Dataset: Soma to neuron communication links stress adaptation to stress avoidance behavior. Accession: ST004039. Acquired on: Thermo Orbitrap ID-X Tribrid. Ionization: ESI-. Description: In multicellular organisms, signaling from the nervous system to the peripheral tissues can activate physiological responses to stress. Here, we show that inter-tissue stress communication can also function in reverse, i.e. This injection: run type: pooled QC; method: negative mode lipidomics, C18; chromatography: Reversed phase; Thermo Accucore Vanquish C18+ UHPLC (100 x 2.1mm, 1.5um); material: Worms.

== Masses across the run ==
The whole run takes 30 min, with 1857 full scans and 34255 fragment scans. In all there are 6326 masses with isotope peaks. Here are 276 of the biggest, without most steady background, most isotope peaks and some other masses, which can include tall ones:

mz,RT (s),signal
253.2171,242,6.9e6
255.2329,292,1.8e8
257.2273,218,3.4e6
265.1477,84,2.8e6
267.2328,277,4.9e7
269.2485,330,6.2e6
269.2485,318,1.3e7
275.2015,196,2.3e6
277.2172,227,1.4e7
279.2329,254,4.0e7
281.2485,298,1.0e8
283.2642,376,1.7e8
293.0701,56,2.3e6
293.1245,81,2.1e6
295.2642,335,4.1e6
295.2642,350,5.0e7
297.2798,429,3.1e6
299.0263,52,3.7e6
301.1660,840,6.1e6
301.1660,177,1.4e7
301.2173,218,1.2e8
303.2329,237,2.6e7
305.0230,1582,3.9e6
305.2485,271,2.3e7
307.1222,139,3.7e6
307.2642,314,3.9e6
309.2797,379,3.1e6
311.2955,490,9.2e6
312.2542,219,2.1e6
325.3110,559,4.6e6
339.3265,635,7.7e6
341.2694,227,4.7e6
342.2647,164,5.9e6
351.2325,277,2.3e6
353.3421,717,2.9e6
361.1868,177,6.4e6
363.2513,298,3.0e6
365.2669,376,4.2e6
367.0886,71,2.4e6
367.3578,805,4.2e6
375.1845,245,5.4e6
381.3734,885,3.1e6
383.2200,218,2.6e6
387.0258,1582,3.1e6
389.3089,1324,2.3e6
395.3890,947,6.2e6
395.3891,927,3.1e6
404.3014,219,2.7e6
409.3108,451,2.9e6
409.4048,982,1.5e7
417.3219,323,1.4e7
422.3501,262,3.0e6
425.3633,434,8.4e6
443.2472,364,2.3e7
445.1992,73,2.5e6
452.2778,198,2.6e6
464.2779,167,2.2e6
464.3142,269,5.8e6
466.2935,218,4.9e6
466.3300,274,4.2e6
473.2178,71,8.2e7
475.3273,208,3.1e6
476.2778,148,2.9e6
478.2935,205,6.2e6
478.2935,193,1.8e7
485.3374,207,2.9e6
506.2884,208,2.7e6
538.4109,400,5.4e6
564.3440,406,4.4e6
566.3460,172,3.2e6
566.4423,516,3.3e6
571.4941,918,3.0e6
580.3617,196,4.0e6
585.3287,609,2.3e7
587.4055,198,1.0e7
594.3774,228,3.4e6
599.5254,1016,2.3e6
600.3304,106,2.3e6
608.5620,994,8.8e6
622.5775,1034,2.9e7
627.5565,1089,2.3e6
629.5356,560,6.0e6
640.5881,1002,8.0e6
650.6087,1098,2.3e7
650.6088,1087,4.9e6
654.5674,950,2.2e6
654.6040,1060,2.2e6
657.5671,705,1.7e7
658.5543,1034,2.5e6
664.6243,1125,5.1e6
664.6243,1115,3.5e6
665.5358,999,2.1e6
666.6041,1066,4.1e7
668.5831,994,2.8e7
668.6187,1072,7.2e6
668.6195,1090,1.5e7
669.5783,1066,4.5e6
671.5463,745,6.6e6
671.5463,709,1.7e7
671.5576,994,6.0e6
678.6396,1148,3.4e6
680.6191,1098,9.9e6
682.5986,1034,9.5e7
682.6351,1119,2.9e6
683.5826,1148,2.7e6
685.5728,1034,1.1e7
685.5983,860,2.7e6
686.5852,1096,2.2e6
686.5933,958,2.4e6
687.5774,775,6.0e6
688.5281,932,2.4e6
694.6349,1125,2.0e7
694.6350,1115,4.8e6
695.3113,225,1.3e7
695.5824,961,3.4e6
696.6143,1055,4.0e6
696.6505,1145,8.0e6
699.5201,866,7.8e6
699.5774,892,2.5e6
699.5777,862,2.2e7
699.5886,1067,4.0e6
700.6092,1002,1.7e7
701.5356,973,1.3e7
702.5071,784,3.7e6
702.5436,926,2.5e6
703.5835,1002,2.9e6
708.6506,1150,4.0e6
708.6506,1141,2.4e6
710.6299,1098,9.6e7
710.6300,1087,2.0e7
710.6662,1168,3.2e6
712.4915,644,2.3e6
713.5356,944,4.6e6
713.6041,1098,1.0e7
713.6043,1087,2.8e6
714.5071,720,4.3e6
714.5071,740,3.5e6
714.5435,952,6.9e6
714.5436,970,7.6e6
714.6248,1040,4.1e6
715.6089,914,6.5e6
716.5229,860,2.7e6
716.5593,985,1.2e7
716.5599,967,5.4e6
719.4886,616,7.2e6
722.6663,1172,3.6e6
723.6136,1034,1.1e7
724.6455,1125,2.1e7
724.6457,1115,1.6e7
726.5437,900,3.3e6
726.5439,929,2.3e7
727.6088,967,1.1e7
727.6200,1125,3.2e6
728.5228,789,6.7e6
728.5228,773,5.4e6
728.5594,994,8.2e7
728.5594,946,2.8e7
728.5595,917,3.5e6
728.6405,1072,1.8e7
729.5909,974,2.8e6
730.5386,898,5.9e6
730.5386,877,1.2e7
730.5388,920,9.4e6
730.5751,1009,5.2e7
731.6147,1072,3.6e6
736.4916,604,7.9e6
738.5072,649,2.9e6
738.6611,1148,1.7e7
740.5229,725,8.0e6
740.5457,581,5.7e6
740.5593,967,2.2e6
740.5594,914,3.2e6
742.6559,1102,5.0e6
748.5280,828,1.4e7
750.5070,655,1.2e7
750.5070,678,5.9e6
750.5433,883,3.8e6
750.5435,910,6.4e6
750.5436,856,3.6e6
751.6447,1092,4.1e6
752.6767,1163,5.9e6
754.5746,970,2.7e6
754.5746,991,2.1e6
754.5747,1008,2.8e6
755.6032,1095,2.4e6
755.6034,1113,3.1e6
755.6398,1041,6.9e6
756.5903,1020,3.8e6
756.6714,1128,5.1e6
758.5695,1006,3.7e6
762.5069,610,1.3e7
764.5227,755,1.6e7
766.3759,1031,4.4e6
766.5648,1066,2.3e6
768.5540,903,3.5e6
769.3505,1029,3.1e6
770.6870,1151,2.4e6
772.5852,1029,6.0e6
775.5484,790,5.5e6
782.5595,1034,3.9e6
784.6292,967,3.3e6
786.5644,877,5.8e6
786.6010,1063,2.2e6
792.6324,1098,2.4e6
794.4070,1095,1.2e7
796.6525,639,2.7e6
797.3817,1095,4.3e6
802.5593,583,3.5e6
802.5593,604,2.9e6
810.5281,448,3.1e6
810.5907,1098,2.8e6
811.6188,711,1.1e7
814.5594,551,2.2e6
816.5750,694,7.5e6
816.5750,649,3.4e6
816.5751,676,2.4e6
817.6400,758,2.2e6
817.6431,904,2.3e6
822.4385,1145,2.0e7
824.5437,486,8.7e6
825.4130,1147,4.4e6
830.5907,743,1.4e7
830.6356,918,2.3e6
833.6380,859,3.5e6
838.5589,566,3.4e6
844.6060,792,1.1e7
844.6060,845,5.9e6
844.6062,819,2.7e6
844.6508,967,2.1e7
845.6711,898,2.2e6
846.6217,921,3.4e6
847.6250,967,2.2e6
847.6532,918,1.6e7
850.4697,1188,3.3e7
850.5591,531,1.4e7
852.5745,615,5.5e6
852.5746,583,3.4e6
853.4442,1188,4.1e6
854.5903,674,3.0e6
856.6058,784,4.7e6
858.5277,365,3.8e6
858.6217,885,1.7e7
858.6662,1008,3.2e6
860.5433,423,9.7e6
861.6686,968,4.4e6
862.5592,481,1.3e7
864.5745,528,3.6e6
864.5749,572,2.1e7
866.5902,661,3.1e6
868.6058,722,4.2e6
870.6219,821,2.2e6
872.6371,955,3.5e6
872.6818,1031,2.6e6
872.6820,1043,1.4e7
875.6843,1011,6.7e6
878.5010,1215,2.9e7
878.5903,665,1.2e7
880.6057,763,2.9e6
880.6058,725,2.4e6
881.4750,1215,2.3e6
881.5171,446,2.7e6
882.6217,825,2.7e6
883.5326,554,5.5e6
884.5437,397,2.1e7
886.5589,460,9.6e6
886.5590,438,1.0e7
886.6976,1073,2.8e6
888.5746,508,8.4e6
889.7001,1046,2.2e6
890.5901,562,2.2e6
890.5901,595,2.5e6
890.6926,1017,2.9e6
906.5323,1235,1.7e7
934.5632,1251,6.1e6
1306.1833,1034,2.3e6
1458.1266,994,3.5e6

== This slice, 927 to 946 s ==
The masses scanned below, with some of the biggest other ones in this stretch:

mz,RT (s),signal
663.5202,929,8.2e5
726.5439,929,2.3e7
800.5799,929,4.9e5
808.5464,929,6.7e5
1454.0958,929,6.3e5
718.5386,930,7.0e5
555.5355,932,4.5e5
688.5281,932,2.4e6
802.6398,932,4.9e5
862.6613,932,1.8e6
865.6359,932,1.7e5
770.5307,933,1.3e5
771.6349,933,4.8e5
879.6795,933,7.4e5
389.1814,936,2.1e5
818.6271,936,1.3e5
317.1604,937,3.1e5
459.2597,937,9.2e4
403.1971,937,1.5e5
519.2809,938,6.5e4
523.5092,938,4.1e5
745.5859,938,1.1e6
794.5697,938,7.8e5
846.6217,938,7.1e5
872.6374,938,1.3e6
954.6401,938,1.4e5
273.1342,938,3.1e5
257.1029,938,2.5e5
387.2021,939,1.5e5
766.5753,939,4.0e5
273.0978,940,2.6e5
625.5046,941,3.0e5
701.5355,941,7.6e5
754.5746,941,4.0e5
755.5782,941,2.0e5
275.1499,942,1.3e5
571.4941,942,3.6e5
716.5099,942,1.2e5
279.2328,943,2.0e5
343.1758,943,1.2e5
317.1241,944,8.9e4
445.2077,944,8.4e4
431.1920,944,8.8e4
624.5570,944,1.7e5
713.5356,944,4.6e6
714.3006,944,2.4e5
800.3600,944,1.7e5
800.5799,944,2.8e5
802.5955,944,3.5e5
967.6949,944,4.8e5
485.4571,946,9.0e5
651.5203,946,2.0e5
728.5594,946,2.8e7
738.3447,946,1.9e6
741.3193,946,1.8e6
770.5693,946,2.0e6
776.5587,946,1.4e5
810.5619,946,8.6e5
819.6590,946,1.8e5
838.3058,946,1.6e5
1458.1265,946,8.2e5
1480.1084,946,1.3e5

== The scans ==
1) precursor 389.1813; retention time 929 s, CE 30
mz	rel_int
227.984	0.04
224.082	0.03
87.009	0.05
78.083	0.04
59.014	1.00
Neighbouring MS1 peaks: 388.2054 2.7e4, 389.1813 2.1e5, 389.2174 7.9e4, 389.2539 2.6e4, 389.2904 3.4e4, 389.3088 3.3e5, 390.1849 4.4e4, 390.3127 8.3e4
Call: Ion formula C18H29O9-; adduct and structure open. Estimated probability 0.97.
Assigned peaks: 59.014 C2H3O2-; 87.009 C3H3O3-

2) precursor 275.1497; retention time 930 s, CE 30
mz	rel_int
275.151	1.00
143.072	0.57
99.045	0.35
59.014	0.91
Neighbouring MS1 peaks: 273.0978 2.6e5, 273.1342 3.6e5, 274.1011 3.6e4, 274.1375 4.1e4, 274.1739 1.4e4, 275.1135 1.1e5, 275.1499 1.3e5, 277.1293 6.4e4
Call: Ion formula C13H23O6-; adduct and structure open. Estimated probability 0.99.
Assigned peaks: 59.014 C2H3O2-; 99.045 C5H7O2-; 143.072 C7H11O3-; 275.151 precursor

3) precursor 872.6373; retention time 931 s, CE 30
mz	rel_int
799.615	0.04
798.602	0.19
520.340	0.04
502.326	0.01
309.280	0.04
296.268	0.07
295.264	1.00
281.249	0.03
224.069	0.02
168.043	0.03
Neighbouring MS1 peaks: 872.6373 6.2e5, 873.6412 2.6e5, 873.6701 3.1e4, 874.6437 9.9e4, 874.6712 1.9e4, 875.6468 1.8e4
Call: Lipid: PC 19:1_19:1 (C46H88NO8P, [M+CH3COO]-).
Assigned peaks: 295.264 C19H35O2-; 309.280 C20H37O2-; 520.340 C26H51NO7P-; 798.602 C45H85NO8P- (C3H6O2 lost)

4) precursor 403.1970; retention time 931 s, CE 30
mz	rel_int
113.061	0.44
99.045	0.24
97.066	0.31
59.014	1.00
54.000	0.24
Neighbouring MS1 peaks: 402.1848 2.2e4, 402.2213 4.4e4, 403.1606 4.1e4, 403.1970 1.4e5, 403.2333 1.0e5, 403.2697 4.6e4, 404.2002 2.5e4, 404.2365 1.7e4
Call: Ion formula C19H31O9-; adduct and structure open. Estimated probability 0.93.
Assigned peaks: 59.014 C2H3O2-; 97.066 C6H9O-; 99.045 C5H7O2-; 113.061 C6H9O2-

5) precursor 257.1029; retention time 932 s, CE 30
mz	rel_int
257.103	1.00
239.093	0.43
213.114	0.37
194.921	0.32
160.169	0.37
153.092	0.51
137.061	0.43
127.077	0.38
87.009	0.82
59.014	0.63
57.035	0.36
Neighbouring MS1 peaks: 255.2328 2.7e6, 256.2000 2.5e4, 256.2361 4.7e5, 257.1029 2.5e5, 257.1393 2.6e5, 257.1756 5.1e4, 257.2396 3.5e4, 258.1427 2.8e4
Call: Ion formula C12H17O6-; adduct and structure open. This scan alone may not settle the call. Estimated probability 0.97. The spectrum may be mixed.
Assigned peaks: 57.035 C3H5O-; 59.014 C2H3O2-; 87.009 C3H3O3-; 127.077 C7H11O2-; 137.061 C8H9O2-; 153.092 C9H13O2-; 239.093 C12H15O5- (H2O lost); 257.103 precursor

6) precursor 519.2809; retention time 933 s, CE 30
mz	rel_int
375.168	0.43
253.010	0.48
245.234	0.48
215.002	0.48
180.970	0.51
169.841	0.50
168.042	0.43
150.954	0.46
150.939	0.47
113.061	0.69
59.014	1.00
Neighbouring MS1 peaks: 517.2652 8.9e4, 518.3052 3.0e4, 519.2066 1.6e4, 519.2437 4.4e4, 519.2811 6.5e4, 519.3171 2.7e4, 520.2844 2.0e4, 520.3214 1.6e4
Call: Tentative composition C25H43O11-. This scan alone may not settle the call. Some main peaks are unassigned, so the spectrum may be mixed. The spectrum may be mixed.

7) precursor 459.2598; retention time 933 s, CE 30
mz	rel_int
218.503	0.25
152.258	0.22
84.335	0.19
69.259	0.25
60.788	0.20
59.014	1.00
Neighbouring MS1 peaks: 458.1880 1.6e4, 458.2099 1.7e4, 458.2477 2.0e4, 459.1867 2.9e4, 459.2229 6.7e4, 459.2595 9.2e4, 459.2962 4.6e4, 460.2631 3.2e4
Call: Tentative composition C23H39O9-. This scan alone may not settle the call. The spectrum may be mixed.

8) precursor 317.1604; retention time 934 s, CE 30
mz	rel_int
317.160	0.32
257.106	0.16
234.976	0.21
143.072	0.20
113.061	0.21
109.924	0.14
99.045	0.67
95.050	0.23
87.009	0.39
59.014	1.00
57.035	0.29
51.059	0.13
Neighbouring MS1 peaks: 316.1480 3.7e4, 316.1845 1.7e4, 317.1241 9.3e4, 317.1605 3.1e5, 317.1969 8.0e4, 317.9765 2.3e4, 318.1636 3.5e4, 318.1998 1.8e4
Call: Ion formula C15H25O7-; adduct and structure open. Estimated probability 0.92.
Assigned peaks: 57.035 C3H5O-; 59.014 C2H3O2-; 87.009 C3H3O3-; 95.050 C6H7O-; 99.045 C5H7O2-; 113.061 C6H9O2-; 143.072 C7H11O3-; 317.160 precursor

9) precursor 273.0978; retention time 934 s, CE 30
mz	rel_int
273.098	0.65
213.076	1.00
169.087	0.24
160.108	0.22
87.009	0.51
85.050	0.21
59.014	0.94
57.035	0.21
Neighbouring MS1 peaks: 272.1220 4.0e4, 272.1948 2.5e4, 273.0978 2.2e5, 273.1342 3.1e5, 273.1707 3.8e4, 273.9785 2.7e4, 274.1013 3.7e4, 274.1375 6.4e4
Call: Ion formula C12H17O7-; adduct and structure open. Estimated probability 0.99.
Assigned peaks: 57.035 C3H5O-; 59.014 C2H3O2-; 87.009 C3H3O3-; 169.087 C9H13O3-; 213.076 C10H13O5- (C2H4O2 lost); 273.098 precursor

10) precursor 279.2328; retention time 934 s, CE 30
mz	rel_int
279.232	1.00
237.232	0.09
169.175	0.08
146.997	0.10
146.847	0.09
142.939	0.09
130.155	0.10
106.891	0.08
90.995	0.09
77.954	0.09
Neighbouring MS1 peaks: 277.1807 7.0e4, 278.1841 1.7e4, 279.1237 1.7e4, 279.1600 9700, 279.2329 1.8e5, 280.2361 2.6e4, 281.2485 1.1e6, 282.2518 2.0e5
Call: Tentative composition C18H31O2-. This scan alone may not settle the call.

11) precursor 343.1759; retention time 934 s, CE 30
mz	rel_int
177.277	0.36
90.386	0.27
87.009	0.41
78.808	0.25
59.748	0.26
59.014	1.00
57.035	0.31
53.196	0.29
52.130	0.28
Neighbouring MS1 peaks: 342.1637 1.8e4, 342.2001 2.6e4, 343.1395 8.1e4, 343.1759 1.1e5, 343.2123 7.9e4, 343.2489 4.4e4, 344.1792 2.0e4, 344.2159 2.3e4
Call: Ion formula C17H27O7-; adduct and structure open. Some main peaks are unassigned, so the spectrum may be mixed. The spectrum may be mixed.

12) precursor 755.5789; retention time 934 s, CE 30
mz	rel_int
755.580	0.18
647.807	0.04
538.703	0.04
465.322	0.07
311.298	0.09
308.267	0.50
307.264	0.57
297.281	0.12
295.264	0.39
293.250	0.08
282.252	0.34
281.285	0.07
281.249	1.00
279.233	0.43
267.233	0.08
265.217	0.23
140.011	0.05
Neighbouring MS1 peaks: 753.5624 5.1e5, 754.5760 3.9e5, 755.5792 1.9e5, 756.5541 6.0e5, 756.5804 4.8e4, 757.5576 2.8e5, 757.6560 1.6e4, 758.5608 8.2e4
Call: Probably PE O-38:3, C43H82NO7P, as [M-H]-. The selected precursor is its M+1 isotope peak. Estimated probability 0.75.

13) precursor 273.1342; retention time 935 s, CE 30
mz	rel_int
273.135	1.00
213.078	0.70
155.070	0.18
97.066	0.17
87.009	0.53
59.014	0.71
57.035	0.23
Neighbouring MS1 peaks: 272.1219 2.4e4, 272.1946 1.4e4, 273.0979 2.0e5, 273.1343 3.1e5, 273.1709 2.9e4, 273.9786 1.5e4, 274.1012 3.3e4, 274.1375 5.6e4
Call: Ion formula C13H21O6-; adduct and structure open. Estimated probability 1.00.
Assigned peaks: 57.035 C3H5O-; 59.014 C2H3O2-; 87.009 C3H3O3-; 97.066 C6H9O-; 155.070 C8H11O3-; 213.078 C10H13O5- (C3H8O lost); 273.135 precursor

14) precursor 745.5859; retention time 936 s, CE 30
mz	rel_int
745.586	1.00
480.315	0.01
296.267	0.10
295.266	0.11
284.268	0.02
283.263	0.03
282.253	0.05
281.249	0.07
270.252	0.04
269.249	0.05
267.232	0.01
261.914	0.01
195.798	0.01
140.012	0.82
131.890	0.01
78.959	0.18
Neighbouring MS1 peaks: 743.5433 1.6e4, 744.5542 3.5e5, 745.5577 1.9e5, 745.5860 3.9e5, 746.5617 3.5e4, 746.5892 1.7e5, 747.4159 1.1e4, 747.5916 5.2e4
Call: [M-H]- of PE-Cer 39:1;O3, C41H83N2O7P. Estimated probability 0.95.
Assigned peaks: 78.959 O3P-; 140.012 C2H7NO4P-; 269.249 C17H33O2-; 281.249 C18H33O2-; 745.586 precursor

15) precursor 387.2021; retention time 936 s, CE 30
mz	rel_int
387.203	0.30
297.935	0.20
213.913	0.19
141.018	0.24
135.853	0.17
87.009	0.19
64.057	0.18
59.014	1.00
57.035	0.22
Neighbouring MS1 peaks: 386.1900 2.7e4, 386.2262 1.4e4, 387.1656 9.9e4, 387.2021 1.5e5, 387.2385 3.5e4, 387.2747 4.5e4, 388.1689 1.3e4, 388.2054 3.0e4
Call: Ion formula C19H31O8-; adduct and structure open. This scan alone may not settle the call. Estimated probability 0.95. The spectrum may be mixed.
Assigned peaks: 57.035 C3H5O-; 59.014 C2H3O2-; 87.009 C3H3O3-; 387.203 precursor

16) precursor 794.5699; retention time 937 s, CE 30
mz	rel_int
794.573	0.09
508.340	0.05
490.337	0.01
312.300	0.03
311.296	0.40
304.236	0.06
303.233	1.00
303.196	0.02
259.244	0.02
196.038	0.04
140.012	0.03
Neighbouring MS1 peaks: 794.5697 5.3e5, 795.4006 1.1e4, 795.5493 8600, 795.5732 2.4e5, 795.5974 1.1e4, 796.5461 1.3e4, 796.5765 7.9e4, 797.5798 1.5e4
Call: phosphatidylethanolamine; PE 20:0_20:4; C45H82NO8P; [M-H]-. Double-bond positions are not determined.
Assigned peaks: 196.038 C5H11NO5P-; 303.233 C20H31O2-; 311.296 C20H39O2-; 508.340 C25H51NO7P-; 794.573 precursor

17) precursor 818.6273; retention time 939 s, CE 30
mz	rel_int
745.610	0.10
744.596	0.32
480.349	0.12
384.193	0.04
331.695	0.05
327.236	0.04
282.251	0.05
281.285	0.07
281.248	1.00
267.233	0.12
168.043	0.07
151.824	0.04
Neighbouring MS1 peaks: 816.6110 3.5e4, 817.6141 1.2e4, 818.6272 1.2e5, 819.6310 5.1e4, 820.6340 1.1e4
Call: Ion formula C45H89NO9P-; adduct and structure open. Estimated probability 0.99. Likely class: Glycerophospholipids.
Assigned peaks: 168.043 C4H11NO4P-; 267.233 C17H31O2-; 281.248 C18H33O2-; 281.285 C19H37O-; 384.193 C19H31NO5P-; 745.610 C43H86O7P- (C2H3NO2 lost)

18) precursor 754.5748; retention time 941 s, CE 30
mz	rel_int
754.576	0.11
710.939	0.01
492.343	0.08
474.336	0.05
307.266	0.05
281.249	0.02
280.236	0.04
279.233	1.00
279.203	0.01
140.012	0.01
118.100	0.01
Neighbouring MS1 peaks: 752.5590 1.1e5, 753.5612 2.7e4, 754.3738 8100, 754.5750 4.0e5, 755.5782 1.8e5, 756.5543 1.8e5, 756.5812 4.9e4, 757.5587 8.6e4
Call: [M-H]- of PE O-38:3, C43H82NO7P. Estimated probability 0.91.
Assigned peaks: 279.233 C18H31O2-; 474.336 C25H49NO5P-; 754.576 precursor

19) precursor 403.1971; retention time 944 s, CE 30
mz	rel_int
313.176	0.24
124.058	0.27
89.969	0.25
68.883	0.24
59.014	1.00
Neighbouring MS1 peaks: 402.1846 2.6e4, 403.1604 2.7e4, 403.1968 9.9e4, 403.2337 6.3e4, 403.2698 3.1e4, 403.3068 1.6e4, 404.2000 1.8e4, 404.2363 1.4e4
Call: Ion formula C19H31O9-; adduct and structure open. This scan alone may not settle the call. Some main peaks are unassigned, so the spectrum may be mixed. The spectrum may be mixed.

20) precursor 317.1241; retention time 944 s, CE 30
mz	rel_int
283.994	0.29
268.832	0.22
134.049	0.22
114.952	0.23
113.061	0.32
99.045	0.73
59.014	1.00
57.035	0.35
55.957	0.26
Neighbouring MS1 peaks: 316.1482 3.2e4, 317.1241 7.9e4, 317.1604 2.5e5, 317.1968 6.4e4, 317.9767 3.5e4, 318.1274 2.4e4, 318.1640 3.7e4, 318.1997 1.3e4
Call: Tentative composition C14H21O8-. Estimated probability 0.53. The spectrum may be mixed.
Assigned peaks: 57.035 C3H5O-; 59.014 C2H3O2-; 99.045 C5H7O2-; 113.061 C6H9O2-

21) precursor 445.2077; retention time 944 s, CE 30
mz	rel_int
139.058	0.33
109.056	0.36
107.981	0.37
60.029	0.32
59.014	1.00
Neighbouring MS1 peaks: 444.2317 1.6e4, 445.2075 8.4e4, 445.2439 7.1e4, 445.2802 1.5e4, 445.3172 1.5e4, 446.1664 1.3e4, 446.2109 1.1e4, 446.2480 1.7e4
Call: Tentative composition C21H33O10-. This scan alone may not settle the call. The spectrum may be mixed.

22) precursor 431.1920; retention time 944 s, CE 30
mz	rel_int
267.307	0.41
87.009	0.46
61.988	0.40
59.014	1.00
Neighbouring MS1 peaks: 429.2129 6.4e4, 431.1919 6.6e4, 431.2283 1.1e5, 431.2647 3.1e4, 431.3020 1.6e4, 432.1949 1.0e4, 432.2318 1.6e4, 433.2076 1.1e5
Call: Tentative composition C20H31O10-. This scan alone may not settle the call. Estimated probability 0.84. The spectrum may be mixed.
Assigned peaks: 59.014 C2H3O2-; 87.009 C3H3O3-

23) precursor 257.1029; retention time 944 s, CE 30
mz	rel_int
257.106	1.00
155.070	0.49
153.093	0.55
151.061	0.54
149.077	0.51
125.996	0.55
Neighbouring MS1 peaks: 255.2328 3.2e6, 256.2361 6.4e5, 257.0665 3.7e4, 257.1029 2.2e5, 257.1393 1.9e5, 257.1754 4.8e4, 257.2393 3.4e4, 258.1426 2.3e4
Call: Ion formula C12H17O6-; adduct and structure open. This scan alone may not settle the call. The spectrum may be mixed.

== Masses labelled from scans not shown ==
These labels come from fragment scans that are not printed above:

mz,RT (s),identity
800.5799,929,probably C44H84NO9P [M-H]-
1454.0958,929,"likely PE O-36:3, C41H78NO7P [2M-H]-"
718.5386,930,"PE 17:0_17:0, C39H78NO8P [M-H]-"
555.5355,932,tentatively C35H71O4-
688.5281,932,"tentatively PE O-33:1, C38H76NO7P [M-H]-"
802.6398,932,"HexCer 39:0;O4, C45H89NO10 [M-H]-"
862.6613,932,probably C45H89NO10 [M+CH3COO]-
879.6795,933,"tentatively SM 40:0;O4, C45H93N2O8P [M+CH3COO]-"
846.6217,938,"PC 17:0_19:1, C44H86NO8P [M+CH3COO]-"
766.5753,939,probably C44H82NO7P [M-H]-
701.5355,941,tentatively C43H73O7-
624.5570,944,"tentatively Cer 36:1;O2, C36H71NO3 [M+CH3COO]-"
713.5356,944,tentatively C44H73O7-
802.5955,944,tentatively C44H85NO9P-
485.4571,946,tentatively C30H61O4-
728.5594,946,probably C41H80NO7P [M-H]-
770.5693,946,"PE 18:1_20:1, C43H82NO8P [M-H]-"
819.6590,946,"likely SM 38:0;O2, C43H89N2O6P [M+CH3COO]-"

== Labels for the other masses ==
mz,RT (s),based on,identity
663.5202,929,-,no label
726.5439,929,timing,probably [M-H]- of the molecule that gives 1454.0958 (likely PE O-36:3)
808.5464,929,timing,probably [M-H+CH3COONa]- of the molecule that gives 1454.0958 (likely PE O-36:3)
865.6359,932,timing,probably [M+NO3]- of the molecule that gives 802.6398 (HexCer 39:0;O4)
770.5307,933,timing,probably [M-H+CH3COONa]- of the molecule that gives 688.5281 (tentatively PE O-33:1)
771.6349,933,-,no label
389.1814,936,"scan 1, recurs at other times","C18H29O9- (perhaps background, or a peak's tail)"
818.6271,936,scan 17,C45H89NO9P-
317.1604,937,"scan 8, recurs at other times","C15H25O7- (perhaps background, or a peak's tail)"
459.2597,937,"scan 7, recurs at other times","tentatively C23H39O9- (the spectrum may be mixed) (perhaps background, or a peak's tail)"
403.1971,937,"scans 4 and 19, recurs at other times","C19H31O9- (perhaps background, or a peak's tail)"
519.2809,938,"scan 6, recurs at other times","tentatively C25H43O11- (the spectrum may be mixed) (perhaps background, or a peak's tail)"
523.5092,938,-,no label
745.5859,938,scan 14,"PE-Cer 39:1;O3, C41H83N2O7P [M-H]-"
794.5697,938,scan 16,"PE 20:0_20:4, C45H82NO8P [M-H]-"
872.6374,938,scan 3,"PC 19:1_19:1, C46H88NO8P [M+CH3COO]-"
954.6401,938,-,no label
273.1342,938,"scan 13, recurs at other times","C13H21O6- (perhaps background, or a peak's tail)"
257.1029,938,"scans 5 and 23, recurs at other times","probably C12H17O6- (the spectrum may be mixed) (perhaps background, or a peak's tail)"
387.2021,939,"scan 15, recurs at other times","probably C19H31O8- (the spectrum may be mixed) (perhaps background, or a peak's tail)"
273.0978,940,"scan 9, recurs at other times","C12H17O7- (perhaps background, or a peak's tail)"
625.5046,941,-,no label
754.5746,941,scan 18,"PE O-38:3, C43H82NO7P [M-H]-"
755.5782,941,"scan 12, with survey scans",probably an isotope peak of 754.5746
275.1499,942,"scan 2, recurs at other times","C13H23O6- (perhaps background, or a peak's tail)"
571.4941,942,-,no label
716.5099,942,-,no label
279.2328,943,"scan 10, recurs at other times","tentatively C18H31O2- (perhaps background, or a peak's tail)"
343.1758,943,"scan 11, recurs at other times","probably C17H27O7- (the spectrum may be mixed) (perhaps background, or a peak's tail)"
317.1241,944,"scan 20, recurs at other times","tentatively C14H21O8- (the spectrum may be mixed) (perhaps background, or a peak's tail)"
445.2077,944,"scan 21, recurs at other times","tentatively C21H33O10- (the spectrum may be mixed) (perhaps background, or a peak's tail)"
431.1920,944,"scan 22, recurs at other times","tentatively C20H31O10- (the spectrum may be mixed) (perhaps background, or a peak's tail)"
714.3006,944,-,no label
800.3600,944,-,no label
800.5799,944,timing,probably [M+HCOO]- of the molecule that gives 754.5746 (PE O-38:3)
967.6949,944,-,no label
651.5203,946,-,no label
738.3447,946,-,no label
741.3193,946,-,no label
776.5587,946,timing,probably [M+Na-2H]- of the molecule that gives 754.5746 (PE O-38:3)
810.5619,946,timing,probably [M-H+CH3COONa]- of the molecule that gives 728.5594 (C41H80NO7P)
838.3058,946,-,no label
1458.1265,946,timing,probably [2M-H]- of the molecule that gives 728.5594 (C41H80NO7P)
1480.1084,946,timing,probably [2M+Na-2H]- of the molecule that gives 728.5594 (C41H80NO7P)

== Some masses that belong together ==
- At 929 s, 3 masses probably come from one molecule, likely PE O-36:3 (C41H78NO7P): 1454.0958 [2M-H]-, 726.5439 [M-H]- and 808.5464 [M-H+CH3COONa]-.
- At 932 s, 2 masses probably come from one molecule, HexCer 39:0;O4 (C45H89NO10): 802.6398 [M-H]- and 865.6359 [M+NO3]-.
- At 932 s, 2 masses probably come from one molecule, tentatively PE O-33:1 (C38H76NO7P): 688.5281 [M-H]- and 770.5307 [M-H+CH3COONa]-.
- At 941 s, 3 masses probably come from one molecule, PE O-38:3 (C43H82NO7P): 754.5746 [M-H]-, 800.5799 [M+HCOO]- and 776.5587 [M+Na-2H]-.
- At 946 s, 4 masses probably come from one molecule, C41H80NO7P: 728.5594 [M-H]-, 810.5619 [M-H+CH3COONa]-, 1458.1265 [2M-H]- and 1480.1084 [2M+Na-2H]-.